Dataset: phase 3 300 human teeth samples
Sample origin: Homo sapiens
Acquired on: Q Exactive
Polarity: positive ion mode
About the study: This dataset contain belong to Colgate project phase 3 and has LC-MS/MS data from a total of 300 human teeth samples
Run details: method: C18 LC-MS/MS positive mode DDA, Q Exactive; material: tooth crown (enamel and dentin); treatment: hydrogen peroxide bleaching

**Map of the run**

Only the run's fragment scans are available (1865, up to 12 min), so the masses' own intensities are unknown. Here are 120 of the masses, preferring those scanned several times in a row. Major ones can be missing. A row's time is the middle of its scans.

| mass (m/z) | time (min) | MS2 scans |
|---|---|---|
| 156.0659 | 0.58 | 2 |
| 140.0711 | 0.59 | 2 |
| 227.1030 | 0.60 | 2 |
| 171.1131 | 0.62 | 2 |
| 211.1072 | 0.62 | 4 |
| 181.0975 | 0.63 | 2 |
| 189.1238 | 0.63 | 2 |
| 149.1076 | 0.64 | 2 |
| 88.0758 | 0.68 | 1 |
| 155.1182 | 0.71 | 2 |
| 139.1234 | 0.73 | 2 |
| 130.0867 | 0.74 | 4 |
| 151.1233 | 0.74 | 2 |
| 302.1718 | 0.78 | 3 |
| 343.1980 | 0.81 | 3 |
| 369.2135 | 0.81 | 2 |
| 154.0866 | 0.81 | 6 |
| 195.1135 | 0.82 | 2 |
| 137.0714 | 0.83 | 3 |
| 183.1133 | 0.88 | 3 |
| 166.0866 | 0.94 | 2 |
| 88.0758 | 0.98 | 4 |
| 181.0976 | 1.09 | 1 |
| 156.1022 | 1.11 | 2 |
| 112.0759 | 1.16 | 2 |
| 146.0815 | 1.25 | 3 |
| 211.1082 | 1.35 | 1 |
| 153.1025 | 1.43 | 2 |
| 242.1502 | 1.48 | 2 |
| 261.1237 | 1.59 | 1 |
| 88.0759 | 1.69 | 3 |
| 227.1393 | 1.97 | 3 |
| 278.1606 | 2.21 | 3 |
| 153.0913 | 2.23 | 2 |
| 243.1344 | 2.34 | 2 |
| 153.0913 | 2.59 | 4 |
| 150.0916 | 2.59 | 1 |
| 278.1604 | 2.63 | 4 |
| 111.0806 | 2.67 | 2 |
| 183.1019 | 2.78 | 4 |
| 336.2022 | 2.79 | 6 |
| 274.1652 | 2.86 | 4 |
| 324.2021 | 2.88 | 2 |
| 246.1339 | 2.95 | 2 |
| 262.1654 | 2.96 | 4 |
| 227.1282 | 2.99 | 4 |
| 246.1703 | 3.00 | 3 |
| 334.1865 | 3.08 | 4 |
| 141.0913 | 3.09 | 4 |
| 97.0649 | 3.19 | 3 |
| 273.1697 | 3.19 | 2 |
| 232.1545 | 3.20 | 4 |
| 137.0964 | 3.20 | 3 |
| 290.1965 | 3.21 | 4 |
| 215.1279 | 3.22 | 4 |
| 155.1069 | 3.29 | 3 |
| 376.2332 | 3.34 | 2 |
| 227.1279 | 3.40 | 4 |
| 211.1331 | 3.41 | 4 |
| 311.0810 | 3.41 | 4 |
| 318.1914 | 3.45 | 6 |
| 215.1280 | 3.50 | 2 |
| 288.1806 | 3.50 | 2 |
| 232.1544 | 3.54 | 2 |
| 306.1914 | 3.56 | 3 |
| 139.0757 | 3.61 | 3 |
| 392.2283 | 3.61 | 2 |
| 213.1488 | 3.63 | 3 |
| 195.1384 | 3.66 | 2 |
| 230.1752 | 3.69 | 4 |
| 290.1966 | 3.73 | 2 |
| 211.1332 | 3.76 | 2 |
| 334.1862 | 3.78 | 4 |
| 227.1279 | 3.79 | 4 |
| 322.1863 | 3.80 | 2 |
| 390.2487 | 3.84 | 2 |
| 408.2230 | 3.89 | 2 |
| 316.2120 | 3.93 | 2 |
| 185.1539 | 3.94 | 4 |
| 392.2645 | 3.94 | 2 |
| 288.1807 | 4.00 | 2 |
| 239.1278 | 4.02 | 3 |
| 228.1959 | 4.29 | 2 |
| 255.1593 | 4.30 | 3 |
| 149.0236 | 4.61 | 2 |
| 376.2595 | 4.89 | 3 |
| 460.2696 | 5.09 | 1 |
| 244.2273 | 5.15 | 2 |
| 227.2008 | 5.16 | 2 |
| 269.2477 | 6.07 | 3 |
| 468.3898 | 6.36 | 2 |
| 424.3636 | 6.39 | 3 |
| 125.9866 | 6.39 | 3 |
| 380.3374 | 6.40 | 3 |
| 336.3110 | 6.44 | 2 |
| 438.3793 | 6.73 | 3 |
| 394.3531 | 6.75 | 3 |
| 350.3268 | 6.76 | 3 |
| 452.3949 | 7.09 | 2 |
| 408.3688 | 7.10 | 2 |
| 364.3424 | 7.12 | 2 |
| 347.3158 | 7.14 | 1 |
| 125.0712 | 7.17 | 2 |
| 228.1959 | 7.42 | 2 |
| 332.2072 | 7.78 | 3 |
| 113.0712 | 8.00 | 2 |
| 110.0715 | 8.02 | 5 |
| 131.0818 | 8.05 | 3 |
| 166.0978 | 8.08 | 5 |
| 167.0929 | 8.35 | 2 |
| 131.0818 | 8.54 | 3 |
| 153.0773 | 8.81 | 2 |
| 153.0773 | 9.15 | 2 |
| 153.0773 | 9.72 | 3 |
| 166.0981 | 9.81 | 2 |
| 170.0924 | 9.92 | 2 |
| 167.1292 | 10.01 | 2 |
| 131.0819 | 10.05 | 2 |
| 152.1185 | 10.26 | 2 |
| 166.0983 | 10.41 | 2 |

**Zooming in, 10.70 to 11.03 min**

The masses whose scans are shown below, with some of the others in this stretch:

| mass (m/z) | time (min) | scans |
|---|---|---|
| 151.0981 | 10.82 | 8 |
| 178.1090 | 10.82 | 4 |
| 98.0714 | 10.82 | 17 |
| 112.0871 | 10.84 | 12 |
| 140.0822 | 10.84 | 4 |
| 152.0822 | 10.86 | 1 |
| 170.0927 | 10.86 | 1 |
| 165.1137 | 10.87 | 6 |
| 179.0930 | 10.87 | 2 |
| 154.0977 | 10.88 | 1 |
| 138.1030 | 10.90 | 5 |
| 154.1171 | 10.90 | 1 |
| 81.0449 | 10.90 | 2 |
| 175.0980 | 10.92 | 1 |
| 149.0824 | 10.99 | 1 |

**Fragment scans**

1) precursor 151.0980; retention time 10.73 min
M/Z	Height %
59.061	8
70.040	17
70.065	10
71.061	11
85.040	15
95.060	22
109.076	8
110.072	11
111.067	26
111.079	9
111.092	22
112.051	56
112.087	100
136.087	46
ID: Composition C7H11N4+; not identified further. Confidence 0.98.
Annotated peaks: m/z 59.061 C2H7N2+; m/z 70.065 C4H8N+; m/z 71.061 C3H7N2+; m/z 95.060 C5H7N2+; m/z 109.076 C6H9N2+; m/z 110.072 C5H8N3+; m/z 111.067 C4H7N4+; m/z 111.092 C6H11N2+; m/z 112.087 C5H10N3+

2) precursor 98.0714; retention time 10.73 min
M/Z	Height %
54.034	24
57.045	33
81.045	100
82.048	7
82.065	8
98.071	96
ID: Composition C4H8N3+; not identified further. Confidence 1.00.
Annotated peaks: m/z 54.034 C3H4N+; m/z 57.045 C2H5N2+; m/z 81.045 C4H5N2+; m/z 98.071 C4H8N3+ (precursor)

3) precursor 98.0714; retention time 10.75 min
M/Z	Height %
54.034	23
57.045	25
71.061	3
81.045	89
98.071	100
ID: Composition C4H8N3+; not identified further. Confidence 1.00.
Annotated peaks: m/z 54.034 C3H4N+; m/z 57.045 C2H5N2+; m/z 81.045 C4H5N2+; m/z 98.071 C4H8N3+ (precursor)

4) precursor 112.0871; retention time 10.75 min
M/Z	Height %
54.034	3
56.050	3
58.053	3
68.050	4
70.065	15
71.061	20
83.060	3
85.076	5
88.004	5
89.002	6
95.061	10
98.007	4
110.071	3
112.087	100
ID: Composition C5H10N3+; not identified further. Confidence 1.00.
Annotated peaks: m/z 54.034 C3H4N+; m/z 56.050 C3H6N+; m/z 68.050 C4H6N+; m/z 70.065 C4H8N+; m/z 71.061 C3H7N2+; m/z 83.060 C4H7N2+; m/z 85.076 C4H9N2+; m/z 95.061 C5H7N2+; m/z 112.087 C5H10N3+ (precursor)

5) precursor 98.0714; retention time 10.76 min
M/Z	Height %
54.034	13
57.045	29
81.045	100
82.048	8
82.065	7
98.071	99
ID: Composition C4H8N3+; not identified further. Confidence 1.00.
Annotated peaks: m/z 54.034 C3H4N+; m/z 57.045 C2H5N2+; m/z 81.045 C4H5N2+; m/z 98.071 C4H8N3+ (precursor)

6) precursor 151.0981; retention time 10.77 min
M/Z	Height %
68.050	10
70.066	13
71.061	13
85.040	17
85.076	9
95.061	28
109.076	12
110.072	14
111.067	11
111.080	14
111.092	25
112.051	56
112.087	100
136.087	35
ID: Composition C7H11N4+; not identified further. Confidence 0.98.
Annotated peaks: m/z 68.050 C4H6N+; m/z 70.066 C4H8N+; m/z 71.061 C3H7N2+; m/z 85.076 C4H9N2+; m/z 95.061 C5H7N2+; m/z 109.076 C6H9N2+; m/z 110.072 C5H8N3+; m/z 111.067 C4H7N4+; m/z 111.092 C6H11N2+; m/z 112.087 C5H10N3+

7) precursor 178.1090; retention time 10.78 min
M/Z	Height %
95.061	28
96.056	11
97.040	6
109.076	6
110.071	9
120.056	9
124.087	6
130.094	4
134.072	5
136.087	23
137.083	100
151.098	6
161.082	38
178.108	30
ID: Composition C8H12N5+; not identified further. Confidence 1.00.
Annotated peaks: m/z 95.061 C5H7N2+; m/z 96.056 C4H6N3+; m/z 109.076 C6H9N2+; m/z 110.071 C5H8N3+; m/z 120.056 C6H6N3+; m/z 124.087 C6H10N3+; m/z 134.072 C7H8N3+; m/z 136.087 C7H10N3+; m/z 137.083 C6H9N4+; m/z 151.098 C7H11N4+; m/z 161.082 C8H9N4+; m/z 178.108 C8H12N5+ (precursor)

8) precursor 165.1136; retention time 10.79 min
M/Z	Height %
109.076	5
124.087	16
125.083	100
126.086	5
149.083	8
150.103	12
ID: Composition C8H13N4+; not identified further. Confidence 0.95.
Annotated peaks: m/z 109.076 C6H9N2+; m/z 124.087 C6H10N3+; m/z 125.083 C5H9N4+; m/z 149.083 C7H9N4+

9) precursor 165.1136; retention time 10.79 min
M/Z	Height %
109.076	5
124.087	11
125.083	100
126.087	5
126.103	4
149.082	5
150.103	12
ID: Composition C8H13N4+; not identified further. Confidence 0.95.
Annotated peaks: m/z 109.076 C6H9N2+; m/z 124.087 C6H10N3+; m/z 125.083 C5H9N4+; m/z 149.082 C7H9N4+

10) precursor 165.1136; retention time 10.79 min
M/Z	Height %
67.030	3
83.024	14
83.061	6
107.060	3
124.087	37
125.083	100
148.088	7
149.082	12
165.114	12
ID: Composition C8H13N4+; not identified further. Confidence 1.00.
Annotated peaks: m/z 83.061 C4H7N2+; m/z 124.087 C6H10N3+; m/z 125.083 C5H9N4+; m/z 148.088 C8H10N3+; m/z 149.082 C7H9N4+; m/z 165.114 C8H13N4+ (precursor)

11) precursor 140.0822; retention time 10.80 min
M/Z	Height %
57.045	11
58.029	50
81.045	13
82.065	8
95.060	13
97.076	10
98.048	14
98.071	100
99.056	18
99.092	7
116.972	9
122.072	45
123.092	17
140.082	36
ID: Composition C6H10N3O+; not identified further. Confidence 0.99.
Annotated peaks: m/z 57.045 C2H5N2+; m/z 58.029 C2H4NO+; m/z 81.045 C4H5N2+; m/z 82.065 C5H8N+; m/z 95.060 C5H7N2+; m/z 97.076 C5H9N2+; m/z 98.071 C4H8N3+; m/z 99.056 C4H7N2O+; m/z 122.072 C6H8N3+; m/z 140.082 C6H10N3O+ (precursor)

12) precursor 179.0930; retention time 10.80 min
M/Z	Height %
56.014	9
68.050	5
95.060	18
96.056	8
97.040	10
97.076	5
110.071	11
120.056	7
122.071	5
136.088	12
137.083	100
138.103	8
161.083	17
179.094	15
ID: Composition C8H11N4O+; not identified further. Confidence 0.96.
Annotated peaks: m/z 56.014 C2H2NO+; m/z 68.050 C4H6N+; m/z 95.060 C5H7N2+; m/z 96.056 C4H6N3+; m/z 97.040 C4H5N2O+; m/z 97.076 C5H9N2+; m/z 110.071 C5H8N3+; m/z 120.056 C6H6N3+; m/z 122.071 C6H8N3+; m/z 136.088 C7H10N3+; m/z 137.083 C6H9N4+; m/z 161.083 C8H9N4+; m/z 179.094 C8H11N4O+ (precursor)

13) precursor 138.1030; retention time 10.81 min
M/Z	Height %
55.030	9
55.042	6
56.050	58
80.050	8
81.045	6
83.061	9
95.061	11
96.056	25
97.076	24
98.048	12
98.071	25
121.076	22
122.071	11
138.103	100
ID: Composition C7H12N3+; not identified further. Confidence 0.99.
Annotated peaks: m/z 55.030 C2H3N2+; m/z 56.050 C3H6N+; m/z 80.050 C5H6N+; m/z 81.045 C4H5N2+; m/z 83.061 C4H7N2+; m/z 95.061 C5H7N2+; m/z 96.056 C4H6N3+; m/z 97.076 C5H9N2+; m/z 98.071 C4H8N3+; m/z 121.076 C7H9N2+; m/z 122.071 C6H8N3+; m/z 138.103 C7H12N3+ (precursor)

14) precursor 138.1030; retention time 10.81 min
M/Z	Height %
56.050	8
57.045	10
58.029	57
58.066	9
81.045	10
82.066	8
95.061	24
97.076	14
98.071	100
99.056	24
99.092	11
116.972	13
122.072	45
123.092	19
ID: Composition C7H12N3+; not identified further. Confidence 0.99.
Annotated peaks: m/z 56.050 C3H6N+; m/z 57.045 C2H5N2+; m/z 58.066 C3H8N+; m/z 81.045 C4H5N2+; m/z 82.066 C5H8N+; m/z 95.061 C5H7N2+; m/z 97.076 C5H9N2+; m/z 98.071 C4H8N3+; m/z 99.092 C5H11N2+; m/z 122.072 C6H8N3+

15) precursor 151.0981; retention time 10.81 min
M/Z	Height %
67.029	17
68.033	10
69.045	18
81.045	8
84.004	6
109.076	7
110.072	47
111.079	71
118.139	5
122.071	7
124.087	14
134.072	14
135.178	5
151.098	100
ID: Composition C7H11N4+; not identified further. Confidence 1.00.
Annotated peaks: m/z 67.029 C3H3N2+; m/z 69.045 C3H5N2+; m/z 81.045 C4H5N2+; m/z 109.076 C6H9N2+; m/z 110.072 C5H8N3+; m/z 122.071 C6H8N3+; m/z 124.087 C6H10N3+; m/z 134.072 C7H8N3+; m/z 151.098 C7H11N4+ (precursor)

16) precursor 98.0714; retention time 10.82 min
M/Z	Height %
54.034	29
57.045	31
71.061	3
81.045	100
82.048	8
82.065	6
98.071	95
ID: Composition C4H8N3+; not identified further. Confidence 1.00.
Annotated peaks: m/z 54.034 C3H4N+; m/z 57.045 C2H5N2+; m/z 81.045 C4H5N2+; m/z 98.071 C4H8N3+ (precursor)

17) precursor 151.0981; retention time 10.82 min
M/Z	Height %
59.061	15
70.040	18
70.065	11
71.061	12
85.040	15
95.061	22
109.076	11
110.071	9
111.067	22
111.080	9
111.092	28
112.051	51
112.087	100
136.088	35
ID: Composition C7H11N4+; not identified further. Confidence 0.98.
Annotated peaks: m/z 59.061 C2H7N2+; m/z 70.065 C4H8N+; m/z 71.061 C3H7N2+; m/z 95.061 C5H7N2+; m/z 109.076 C6H9N2+; m/z 110.071 C5H8N3+; m/z 111.067 C4H7N4+; m/z 111.092 C6H11N2+; m/z 112.087 C5H10N3+

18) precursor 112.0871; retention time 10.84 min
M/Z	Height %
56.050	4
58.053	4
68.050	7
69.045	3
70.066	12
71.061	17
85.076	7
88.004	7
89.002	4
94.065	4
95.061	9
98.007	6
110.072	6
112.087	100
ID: Composition C5H10N3+; not identified further. Confidence 1.00.
Annotated peaks: m/z 56.050 C3H6N+; m/z 68.050 C4H6N+; m/z 69.045 C3H5N2+; m/z 70.066 C4H8N+; m/z 71.061 C3H7N2+; m/z 85.076 C4H9N2+; m/z 95.061 C5H7N2+; m/z 112.087 C5H10N3+ (precursor)

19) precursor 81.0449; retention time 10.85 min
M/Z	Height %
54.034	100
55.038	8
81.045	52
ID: Composition C4H5N2+; not identified further. May be an in-source fragment. Confidence 1.00.
Annotated peaks: m/z 54.034 C3H4N+; m/z 81.045 C4H5N2+ (precursor)

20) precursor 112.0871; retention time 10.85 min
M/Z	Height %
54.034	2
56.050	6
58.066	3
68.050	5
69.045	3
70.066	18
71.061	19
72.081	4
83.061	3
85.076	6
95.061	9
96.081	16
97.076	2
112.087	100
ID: Composition C5H10N3+; not identified further. Confidence 1.00.
Annotated peaks: m/z 54.034 C3H4N+; m/z 56.050 C3H6N+; m/z 58.066 C3H8N+; m/z 68.050 C4H6N+; m/z 69.045 C3H5N2+; m/z 70.066 C4H8N+; m/z 71.061 C3H7N2+; m/z 72.081 C4H10N+; m/z 83.061 C4H7N2+; m/z 85.076 C4H9N2+; m/z 95.061 C5H7N2+; m/z 112.087 C5H10N3+ (precursor)

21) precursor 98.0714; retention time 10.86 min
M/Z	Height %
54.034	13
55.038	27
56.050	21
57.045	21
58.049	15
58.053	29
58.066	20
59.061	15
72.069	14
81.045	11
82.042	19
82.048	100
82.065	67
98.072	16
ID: Composition C4H8N3+; not identified further. Some main peaks are unassigned, so the spectrum may be mixed.

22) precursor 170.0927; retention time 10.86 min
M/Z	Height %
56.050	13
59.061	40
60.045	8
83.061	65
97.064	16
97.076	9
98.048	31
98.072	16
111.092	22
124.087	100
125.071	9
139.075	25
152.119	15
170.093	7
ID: Ion C7H12N3O2+, likely [M+H]+ of C7H11N3O2; structure open. Confidence 0.76.
Annotated peaks: m/z 56.050 C3H6N+; m/z 59.061 C2H7N2+; m/z 60.045 C2H6NO+; m/z 83.061 C4H7N2+; m/z 97.076 C5H9N2+; m/z 98.072 C4H8N3+; m/z 111.092 C6H11N2+; m/z 124.087 C6H10N3+; m/z 125.071 C6H9N2O+; m/z 139.075 C6H9N3O+•; m/z 170.093 C7H12N3O2+ (precursor)

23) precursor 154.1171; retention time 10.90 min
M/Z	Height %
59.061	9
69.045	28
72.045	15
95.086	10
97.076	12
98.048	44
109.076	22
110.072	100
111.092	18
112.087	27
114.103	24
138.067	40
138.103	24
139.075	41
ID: Composition C7H13N4+; not identified further. What was isolated is the M+1 isotope of that ion. Confidence 0.98.

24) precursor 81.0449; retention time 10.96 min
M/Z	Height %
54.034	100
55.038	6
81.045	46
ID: Ion C4H5N2+, likely [M+H]+ of C4H4N2; structure open. Confidence 0.88.
Annotated peaks: m/z 54.034 C3H4N+; m/z 81.045 C4H5N2+ (precursor)
Candidates for C4H4N2 [M+H]+, with the chance of each: Pyrimidine, c1cncnc1 (0.11); Pyrazine, c1cnccn1 (0.11); Pyridazine, c1ccnnc1 (0.11); none of these (0.67)

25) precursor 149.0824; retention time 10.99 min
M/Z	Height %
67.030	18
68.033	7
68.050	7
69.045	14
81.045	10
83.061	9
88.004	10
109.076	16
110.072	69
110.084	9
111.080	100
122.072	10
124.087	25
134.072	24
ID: Tentative composition C7H9N4+.

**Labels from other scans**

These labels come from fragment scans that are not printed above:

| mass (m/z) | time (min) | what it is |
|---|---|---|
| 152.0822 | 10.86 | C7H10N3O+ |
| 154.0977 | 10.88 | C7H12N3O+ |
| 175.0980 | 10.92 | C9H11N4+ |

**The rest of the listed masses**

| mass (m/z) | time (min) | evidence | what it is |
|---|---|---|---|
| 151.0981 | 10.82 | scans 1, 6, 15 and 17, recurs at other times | C7H11N4+ (perhaps background, or a peak's tail) |
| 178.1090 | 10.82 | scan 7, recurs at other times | C8H12N5+ (perhaps background, or a peak's tail) |
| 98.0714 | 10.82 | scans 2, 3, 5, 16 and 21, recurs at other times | C4H8N3+ (perhaps background, or a peak's tail) |
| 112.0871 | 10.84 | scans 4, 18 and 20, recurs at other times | C5H10N3+ (perhaps background, or a peak's tail) |
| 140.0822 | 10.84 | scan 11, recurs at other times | C6H10N3O+ (perhaps background, or a peak's tail) |
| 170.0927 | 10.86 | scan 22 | probably C7H11N3O2 [M+H]+ |
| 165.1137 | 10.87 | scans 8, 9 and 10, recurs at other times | C8H13N4+ (perhaps background, or a peak's tail) |
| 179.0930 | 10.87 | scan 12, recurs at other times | C8H11N4O+ (perhaps background, or a peak's tail) |
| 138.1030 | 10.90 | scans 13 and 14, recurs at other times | C7H12N3+ (perhaps background, or a peak's tail) |
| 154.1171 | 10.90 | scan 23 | perhaps an isotope peak of C7H13N4+ |
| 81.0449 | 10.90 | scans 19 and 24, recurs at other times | probably C4H4N2 [M+H]+ (perhaps background, or a peak's tail) |
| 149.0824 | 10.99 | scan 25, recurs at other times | tentatively C7H9N4+ (perhaps background, or a peak's tail) |